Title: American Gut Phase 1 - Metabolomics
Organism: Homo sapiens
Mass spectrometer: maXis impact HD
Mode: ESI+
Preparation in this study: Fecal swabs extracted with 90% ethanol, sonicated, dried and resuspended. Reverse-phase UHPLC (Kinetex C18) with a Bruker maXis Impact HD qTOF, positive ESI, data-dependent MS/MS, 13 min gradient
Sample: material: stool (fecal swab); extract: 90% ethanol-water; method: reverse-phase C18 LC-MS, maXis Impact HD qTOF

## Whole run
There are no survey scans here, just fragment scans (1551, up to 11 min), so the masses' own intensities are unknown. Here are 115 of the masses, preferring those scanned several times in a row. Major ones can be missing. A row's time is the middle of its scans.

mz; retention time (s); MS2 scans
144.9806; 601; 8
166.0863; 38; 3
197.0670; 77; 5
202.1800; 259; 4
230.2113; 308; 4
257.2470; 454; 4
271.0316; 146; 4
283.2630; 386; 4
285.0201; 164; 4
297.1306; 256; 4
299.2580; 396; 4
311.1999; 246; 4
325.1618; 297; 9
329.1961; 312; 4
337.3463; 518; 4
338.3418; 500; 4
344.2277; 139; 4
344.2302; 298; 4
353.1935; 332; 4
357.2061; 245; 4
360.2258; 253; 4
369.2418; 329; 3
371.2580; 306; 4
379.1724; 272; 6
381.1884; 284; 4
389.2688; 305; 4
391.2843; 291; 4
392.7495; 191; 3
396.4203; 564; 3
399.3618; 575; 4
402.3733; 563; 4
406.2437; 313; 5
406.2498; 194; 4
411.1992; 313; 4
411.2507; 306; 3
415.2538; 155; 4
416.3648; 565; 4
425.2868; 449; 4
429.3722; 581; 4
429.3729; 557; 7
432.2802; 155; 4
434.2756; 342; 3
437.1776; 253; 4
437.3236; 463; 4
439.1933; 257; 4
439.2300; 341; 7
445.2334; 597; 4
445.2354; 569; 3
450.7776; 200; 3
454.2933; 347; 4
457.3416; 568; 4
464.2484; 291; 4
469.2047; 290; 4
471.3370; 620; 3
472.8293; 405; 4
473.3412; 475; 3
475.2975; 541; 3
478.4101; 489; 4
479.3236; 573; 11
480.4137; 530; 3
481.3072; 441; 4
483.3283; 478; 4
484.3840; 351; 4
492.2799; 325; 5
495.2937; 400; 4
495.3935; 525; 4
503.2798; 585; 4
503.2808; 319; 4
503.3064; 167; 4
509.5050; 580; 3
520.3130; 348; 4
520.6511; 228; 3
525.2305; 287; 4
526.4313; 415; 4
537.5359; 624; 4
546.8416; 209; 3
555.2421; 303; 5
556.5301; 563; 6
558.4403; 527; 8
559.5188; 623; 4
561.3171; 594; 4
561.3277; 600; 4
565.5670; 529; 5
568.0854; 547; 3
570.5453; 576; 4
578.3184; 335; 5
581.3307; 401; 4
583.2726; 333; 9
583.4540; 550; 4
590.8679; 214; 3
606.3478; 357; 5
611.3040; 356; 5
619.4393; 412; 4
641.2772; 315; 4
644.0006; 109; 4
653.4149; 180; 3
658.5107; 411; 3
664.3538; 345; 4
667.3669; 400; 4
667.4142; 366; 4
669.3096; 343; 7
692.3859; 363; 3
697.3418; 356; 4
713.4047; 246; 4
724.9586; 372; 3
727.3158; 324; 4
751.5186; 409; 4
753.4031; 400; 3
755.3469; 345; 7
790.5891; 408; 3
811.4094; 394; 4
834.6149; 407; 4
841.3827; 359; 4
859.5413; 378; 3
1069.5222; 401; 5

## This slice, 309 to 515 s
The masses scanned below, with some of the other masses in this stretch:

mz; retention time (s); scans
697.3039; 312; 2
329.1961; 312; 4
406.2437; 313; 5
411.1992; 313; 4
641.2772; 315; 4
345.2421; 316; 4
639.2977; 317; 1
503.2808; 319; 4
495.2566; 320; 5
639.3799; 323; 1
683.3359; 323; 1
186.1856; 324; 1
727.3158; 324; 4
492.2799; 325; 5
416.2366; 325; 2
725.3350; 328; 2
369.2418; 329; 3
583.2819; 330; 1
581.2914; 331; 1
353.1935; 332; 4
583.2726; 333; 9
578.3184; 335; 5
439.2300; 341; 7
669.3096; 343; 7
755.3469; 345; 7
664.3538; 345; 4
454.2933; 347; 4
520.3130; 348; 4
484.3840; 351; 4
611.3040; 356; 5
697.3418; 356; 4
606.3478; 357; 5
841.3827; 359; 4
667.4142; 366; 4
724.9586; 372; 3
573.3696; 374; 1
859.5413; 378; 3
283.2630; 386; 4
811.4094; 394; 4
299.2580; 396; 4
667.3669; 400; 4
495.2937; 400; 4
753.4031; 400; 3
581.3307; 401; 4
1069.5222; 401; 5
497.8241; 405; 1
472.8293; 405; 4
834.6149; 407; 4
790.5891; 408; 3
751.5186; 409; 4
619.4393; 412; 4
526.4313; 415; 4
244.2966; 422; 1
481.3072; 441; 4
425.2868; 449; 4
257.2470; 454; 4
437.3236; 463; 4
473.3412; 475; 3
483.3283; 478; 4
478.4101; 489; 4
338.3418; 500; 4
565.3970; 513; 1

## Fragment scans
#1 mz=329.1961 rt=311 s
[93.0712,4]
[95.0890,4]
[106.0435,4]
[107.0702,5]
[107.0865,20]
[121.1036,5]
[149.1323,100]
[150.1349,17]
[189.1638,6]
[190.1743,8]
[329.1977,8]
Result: Ion C17H29O6+, likely [M+H]+ of C17H28O6; structure open. A better scan would help confirm this.
Peak assignments:
  107.0702 = C4H11O3+
  149.1323 = C11H17+
  189.1638 = C14H21+
  329.1977 = C17H29O6+ (precursor)

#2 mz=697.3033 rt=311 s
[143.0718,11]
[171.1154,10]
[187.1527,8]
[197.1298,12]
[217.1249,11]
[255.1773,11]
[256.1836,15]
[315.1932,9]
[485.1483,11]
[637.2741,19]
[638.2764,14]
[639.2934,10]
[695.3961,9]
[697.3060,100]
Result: Best ion formula, uncertain: C32H50NaO15+. A better scan would help confirm this.

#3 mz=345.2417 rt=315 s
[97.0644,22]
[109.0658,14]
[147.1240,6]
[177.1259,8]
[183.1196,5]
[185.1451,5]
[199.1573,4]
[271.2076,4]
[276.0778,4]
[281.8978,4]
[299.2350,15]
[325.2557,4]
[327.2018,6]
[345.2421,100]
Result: Ion C22H33O3+, likely [M+H]+ of C22H32O3; structure open.

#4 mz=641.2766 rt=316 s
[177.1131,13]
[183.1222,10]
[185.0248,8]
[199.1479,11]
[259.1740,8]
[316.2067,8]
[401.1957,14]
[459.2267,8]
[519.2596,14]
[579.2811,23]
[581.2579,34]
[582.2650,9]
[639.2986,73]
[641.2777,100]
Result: Best ion formula, uncertain: C29H46NaO14+. A better scan would help confirm this.

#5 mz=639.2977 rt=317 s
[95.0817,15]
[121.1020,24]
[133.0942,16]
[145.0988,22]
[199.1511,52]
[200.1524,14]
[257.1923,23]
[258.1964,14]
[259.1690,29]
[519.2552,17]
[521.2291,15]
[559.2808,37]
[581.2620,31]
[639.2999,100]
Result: Best ion formula, uncertain: C30H48NaO13+. A better scan would help confirm this.

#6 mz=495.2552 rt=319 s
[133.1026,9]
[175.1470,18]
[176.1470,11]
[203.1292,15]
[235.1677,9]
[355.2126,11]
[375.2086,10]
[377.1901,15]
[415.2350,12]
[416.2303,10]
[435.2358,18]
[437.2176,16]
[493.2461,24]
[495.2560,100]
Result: Best ion formula, uncertain: C24H40NaO9+. A better scan would help confirm this.

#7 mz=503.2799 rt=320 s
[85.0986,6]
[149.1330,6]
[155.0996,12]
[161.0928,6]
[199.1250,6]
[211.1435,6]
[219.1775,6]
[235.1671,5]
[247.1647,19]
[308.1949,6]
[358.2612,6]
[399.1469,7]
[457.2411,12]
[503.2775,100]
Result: Fragments with one fitting formula: 149.1330 C11H17+.

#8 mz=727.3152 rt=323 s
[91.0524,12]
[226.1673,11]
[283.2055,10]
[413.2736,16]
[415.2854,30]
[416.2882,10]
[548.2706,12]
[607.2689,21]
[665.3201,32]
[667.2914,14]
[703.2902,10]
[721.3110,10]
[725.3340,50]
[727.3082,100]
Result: Best ion formula, uncertain: C33H52NaO16+. A better scan would help confirm this.

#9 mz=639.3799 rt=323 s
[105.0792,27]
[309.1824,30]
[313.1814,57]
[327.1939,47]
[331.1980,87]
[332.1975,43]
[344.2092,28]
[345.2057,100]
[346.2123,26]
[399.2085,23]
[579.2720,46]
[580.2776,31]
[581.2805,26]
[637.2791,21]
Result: No annotation.

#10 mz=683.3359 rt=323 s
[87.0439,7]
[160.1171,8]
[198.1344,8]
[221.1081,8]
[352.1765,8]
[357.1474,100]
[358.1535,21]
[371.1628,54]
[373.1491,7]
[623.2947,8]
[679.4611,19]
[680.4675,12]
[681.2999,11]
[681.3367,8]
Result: [M+NH4]+ of C33H47NO13; a weak lead is Natamycin, CC1CC=CC=CC=CC=CC(OC2OC(C)C(O)C(N)C2O)CC2OC(O)(CC(O)CC3OC3C=CC(=O)O1)CC(O)C2C(=O)O or something close to it. A better scan would help confirm this.
Peak assignments:
  87.0439 = C4H7O2+
  221.1081 = C15H13N2+
  352.1765 = C18H26NO6+
  357.1474 = C24H21O3+
  371.1628 = C25H23O3+
  373.1491 = C17H25O9+
Structure candidates for C33H47NO13 [M+NH4]+, most likely first:
  Natamycin, CC1CC=CC=CC=CC=CC(OC2OC(C)C(O)C(N)C2O)CC2OC(O)(CC(O)CC3OC3C=CC(=O)O1)CC(O)C2C(=O)O, p=0.38
  none of these, p=0.62

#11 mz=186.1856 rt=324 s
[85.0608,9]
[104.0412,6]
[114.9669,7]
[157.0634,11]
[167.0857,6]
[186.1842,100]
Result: Best ion formula, uncertain: C11H24NO+.

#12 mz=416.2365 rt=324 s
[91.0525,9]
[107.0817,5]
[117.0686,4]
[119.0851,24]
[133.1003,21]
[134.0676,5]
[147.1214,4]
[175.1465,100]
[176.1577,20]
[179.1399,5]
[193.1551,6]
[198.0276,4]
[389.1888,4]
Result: Best ion formula, uncertain: C23H34N3O2S+.

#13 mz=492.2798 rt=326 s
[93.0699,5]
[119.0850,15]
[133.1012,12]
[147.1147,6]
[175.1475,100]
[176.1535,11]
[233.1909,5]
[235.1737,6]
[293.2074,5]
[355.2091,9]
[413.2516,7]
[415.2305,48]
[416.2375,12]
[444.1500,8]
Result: Ion C23H42NO10+, likely [M+NH4]+ of C23H38O10; structure open.
Peak assignments:
  93.0699 = C7H9+
  119.0850 = C9H11+
  133.1012 = C10H13+
  175.1475 = C13H19+
  233.1909 = C16H25O+
  355.2091 = C19H31O6+
  413.2516 = C22H37O7+ (loss of CH5NO3)
  415.2305 = C21H35O8+ (loss of C2H7NO2)
  416.2375 = C21H36O8+•
Structure candidates for C23H38O10 [M+NH4]+, most likely first:
  (4,6,7,9-tetraacetyloxy-5-propyldecan-2-yl) acetate, CCCC(C(CC(C)OC(C)=O)OC(C)=O)C(OC(C)=O)C(CC(C)OC(C)=O)OC(C)=O, p=0.09
  CCCC(CC(CC(CC(CC(C)OC(C)=O)OC(C)=O)OC(C)=O)OC(C)=O)OC(C)=O (in silico), p=0.05
  none of these, p=0.86

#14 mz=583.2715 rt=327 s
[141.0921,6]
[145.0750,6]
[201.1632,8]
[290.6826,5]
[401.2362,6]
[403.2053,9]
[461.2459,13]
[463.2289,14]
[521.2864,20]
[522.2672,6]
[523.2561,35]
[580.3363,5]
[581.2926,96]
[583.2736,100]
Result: Best ion formula, uncertain: C27H44NaO12+. A better scan would help confirm this.

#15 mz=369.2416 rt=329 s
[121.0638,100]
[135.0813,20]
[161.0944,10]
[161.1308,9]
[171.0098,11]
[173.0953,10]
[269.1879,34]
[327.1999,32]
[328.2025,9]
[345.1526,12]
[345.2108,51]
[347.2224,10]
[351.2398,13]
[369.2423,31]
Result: Best ion formula, uncertain: C24H33O3+.

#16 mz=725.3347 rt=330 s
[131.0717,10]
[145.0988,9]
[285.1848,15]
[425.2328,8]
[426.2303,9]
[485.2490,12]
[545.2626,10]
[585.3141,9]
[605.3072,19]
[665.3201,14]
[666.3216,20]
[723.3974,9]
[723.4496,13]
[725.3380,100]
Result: Best ion formula, uncertain: C34H54NaO15+. A better scan would help confirm this.

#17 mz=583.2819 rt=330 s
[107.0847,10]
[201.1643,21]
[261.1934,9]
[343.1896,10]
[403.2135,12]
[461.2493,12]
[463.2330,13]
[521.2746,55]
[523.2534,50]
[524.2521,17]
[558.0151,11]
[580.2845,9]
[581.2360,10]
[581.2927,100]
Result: Fragments with one fitting formula: 107.0847 C8H11+.

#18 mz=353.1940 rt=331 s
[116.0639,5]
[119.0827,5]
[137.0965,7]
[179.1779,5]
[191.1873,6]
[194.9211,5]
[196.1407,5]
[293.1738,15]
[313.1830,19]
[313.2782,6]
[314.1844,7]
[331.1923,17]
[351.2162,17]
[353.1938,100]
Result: Best ion formula, uncertain: C17H30NaO6+. A better scan would help confirm this.

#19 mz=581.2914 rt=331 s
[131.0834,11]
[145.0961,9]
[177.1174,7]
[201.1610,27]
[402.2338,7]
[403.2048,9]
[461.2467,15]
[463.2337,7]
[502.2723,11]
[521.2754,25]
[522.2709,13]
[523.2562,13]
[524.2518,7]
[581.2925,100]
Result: Best ion formula, uncertain: C28H46NaO11+. A better scan would help confirm this.

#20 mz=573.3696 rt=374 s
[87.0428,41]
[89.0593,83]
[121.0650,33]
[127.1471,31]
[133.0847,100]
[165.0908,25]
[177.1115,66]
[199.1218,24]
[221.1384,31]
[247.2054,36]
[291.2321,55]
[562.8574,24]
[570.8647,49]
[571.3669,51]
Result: Fragments with one fitting formula: 127.1471 C9H19+, 121.0650 C8H9O+, 89.0593 C4H9O2+. Possible markers: 89.0593 (polyethylene glycol unit).

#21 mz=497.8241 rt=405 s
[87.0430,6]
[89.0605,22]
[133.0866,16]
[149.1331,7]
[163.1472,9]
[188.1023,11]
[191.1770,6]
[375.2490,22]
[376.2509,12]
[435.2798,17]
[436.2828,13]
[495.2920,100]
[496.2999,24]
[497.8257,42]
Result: Fragments with one fitting formula: 163.1472 C12H19+, 149.1331 C11H17+, 133.0866 C6H13O3+, 89.0605 C4H9O2+, 87.0430 C4H7O2+. Possible markers: 133.0866 (polyethylene glycol unit), 89.0605 (polyethylene glycol unit).

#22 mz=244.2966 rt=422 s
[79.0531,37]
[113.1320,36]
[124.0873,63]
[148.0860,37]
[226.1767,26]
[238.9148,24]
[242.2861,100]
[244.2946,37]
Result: Unknown.

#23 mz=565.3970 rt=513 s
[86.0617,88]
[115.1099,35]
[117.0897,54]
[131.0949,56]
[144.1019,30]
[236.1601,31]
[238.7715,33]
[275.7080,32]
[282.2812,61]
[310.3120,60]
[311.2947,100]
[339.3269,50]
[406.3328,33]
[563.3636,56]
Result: Fragments with one fitting formula: 144.1019 C7H14NO2+.

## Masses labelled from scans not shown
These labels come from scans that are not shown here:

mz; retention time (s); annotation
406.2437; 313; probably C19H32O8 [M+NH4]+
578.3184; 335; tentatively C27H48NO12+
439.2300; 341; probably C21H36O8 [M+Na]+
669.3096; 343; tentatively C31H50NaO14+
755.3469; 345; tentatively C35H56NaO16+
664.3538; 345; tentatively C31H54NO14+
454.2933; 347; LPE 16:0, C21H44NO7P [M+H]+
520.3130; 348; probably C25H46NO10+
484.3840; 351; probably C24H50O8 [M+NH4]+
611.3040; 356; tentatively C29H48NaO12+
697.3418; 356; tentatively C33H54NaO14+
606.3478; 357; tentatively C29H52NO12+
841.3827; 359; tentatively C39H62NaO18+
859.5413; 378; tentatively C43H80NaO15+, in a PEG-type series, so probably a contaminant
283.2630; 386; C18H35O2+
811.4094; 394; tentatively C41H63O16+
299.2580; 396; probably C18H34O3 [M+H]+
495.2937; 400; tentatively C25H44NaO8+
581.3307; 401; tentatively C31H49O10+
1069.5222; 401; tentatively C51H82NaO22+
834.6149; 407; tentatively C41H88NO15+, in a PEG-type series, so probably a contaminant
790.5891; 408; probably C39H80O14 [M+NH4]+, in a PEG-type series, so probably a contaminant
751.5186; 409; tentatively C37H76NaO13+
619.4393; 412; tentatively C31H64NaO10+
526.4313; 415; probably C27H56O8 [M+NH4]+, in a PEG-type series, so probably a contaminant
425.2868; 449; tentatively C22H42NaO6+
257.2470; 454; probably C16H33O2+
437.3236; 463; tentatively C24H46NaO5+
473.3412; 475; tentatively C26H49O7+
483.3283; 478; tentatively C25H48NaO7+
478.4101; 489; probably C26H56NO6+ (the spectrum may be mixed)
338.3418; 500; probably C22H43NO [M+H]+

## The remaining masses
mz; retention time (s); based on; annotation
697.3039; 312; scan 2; tentatively C32H50NaO15+
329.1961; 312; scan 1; probably C17H28O6 [M+H]+
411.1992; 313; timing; probably [M+Na]+ of the molecule that gives 406.2437 (C19H32O8)
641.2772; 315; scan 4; tentatively C29H46NaO14+
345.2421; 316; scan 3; probably C22H32O3 [M+H]+
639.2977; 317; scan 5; tentatively C30H48NaO13+
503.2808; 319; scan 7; not assigned
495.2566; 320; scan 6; tentatively C24H40NaO9+
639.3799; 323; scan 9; not assigned
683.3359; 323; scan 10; tentatively Natamycin or an isomer, C33H47NO13 [M+NH4]+
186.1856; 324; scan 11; tentatively C11H24NO+
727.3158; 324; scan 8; tentatively C33H52NaO16+
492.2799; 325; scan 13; probably C23H38O10 [M+NH4]+
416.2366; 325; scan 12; tentatively C23H34N3O2S+
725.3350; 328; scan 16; tentatively C34H54NaO15+
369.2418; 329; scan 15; tentatively C24H33O3+
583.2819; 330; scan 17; not assigned
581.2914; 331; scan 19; tentatively C28H46NaO11+
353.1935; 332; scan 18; tentatively C17H30NaO6+
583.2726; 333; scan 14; tentatively C27H44NaO12+
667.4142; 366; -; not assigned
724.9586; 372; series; likely a PEG-type polymer or detergent, one of a series 44.026 Da apart in neutral mass
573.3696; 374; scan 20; not assigned
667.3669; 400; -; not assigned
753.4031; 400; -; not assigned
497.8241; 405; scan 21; not assigned
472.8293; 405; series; likely a PEG-type polymer or detergent, one of a series 44.026 Da apart in neutral mass
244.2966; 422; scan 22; not assigned
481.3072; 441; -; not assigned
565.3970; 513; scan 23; not assigned

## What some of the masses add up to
- At 313 s, 2 masses probably come from one molecule, C19H32O8: 406.2437 [M+NH4]+ and 411.1992 [M+Na]+.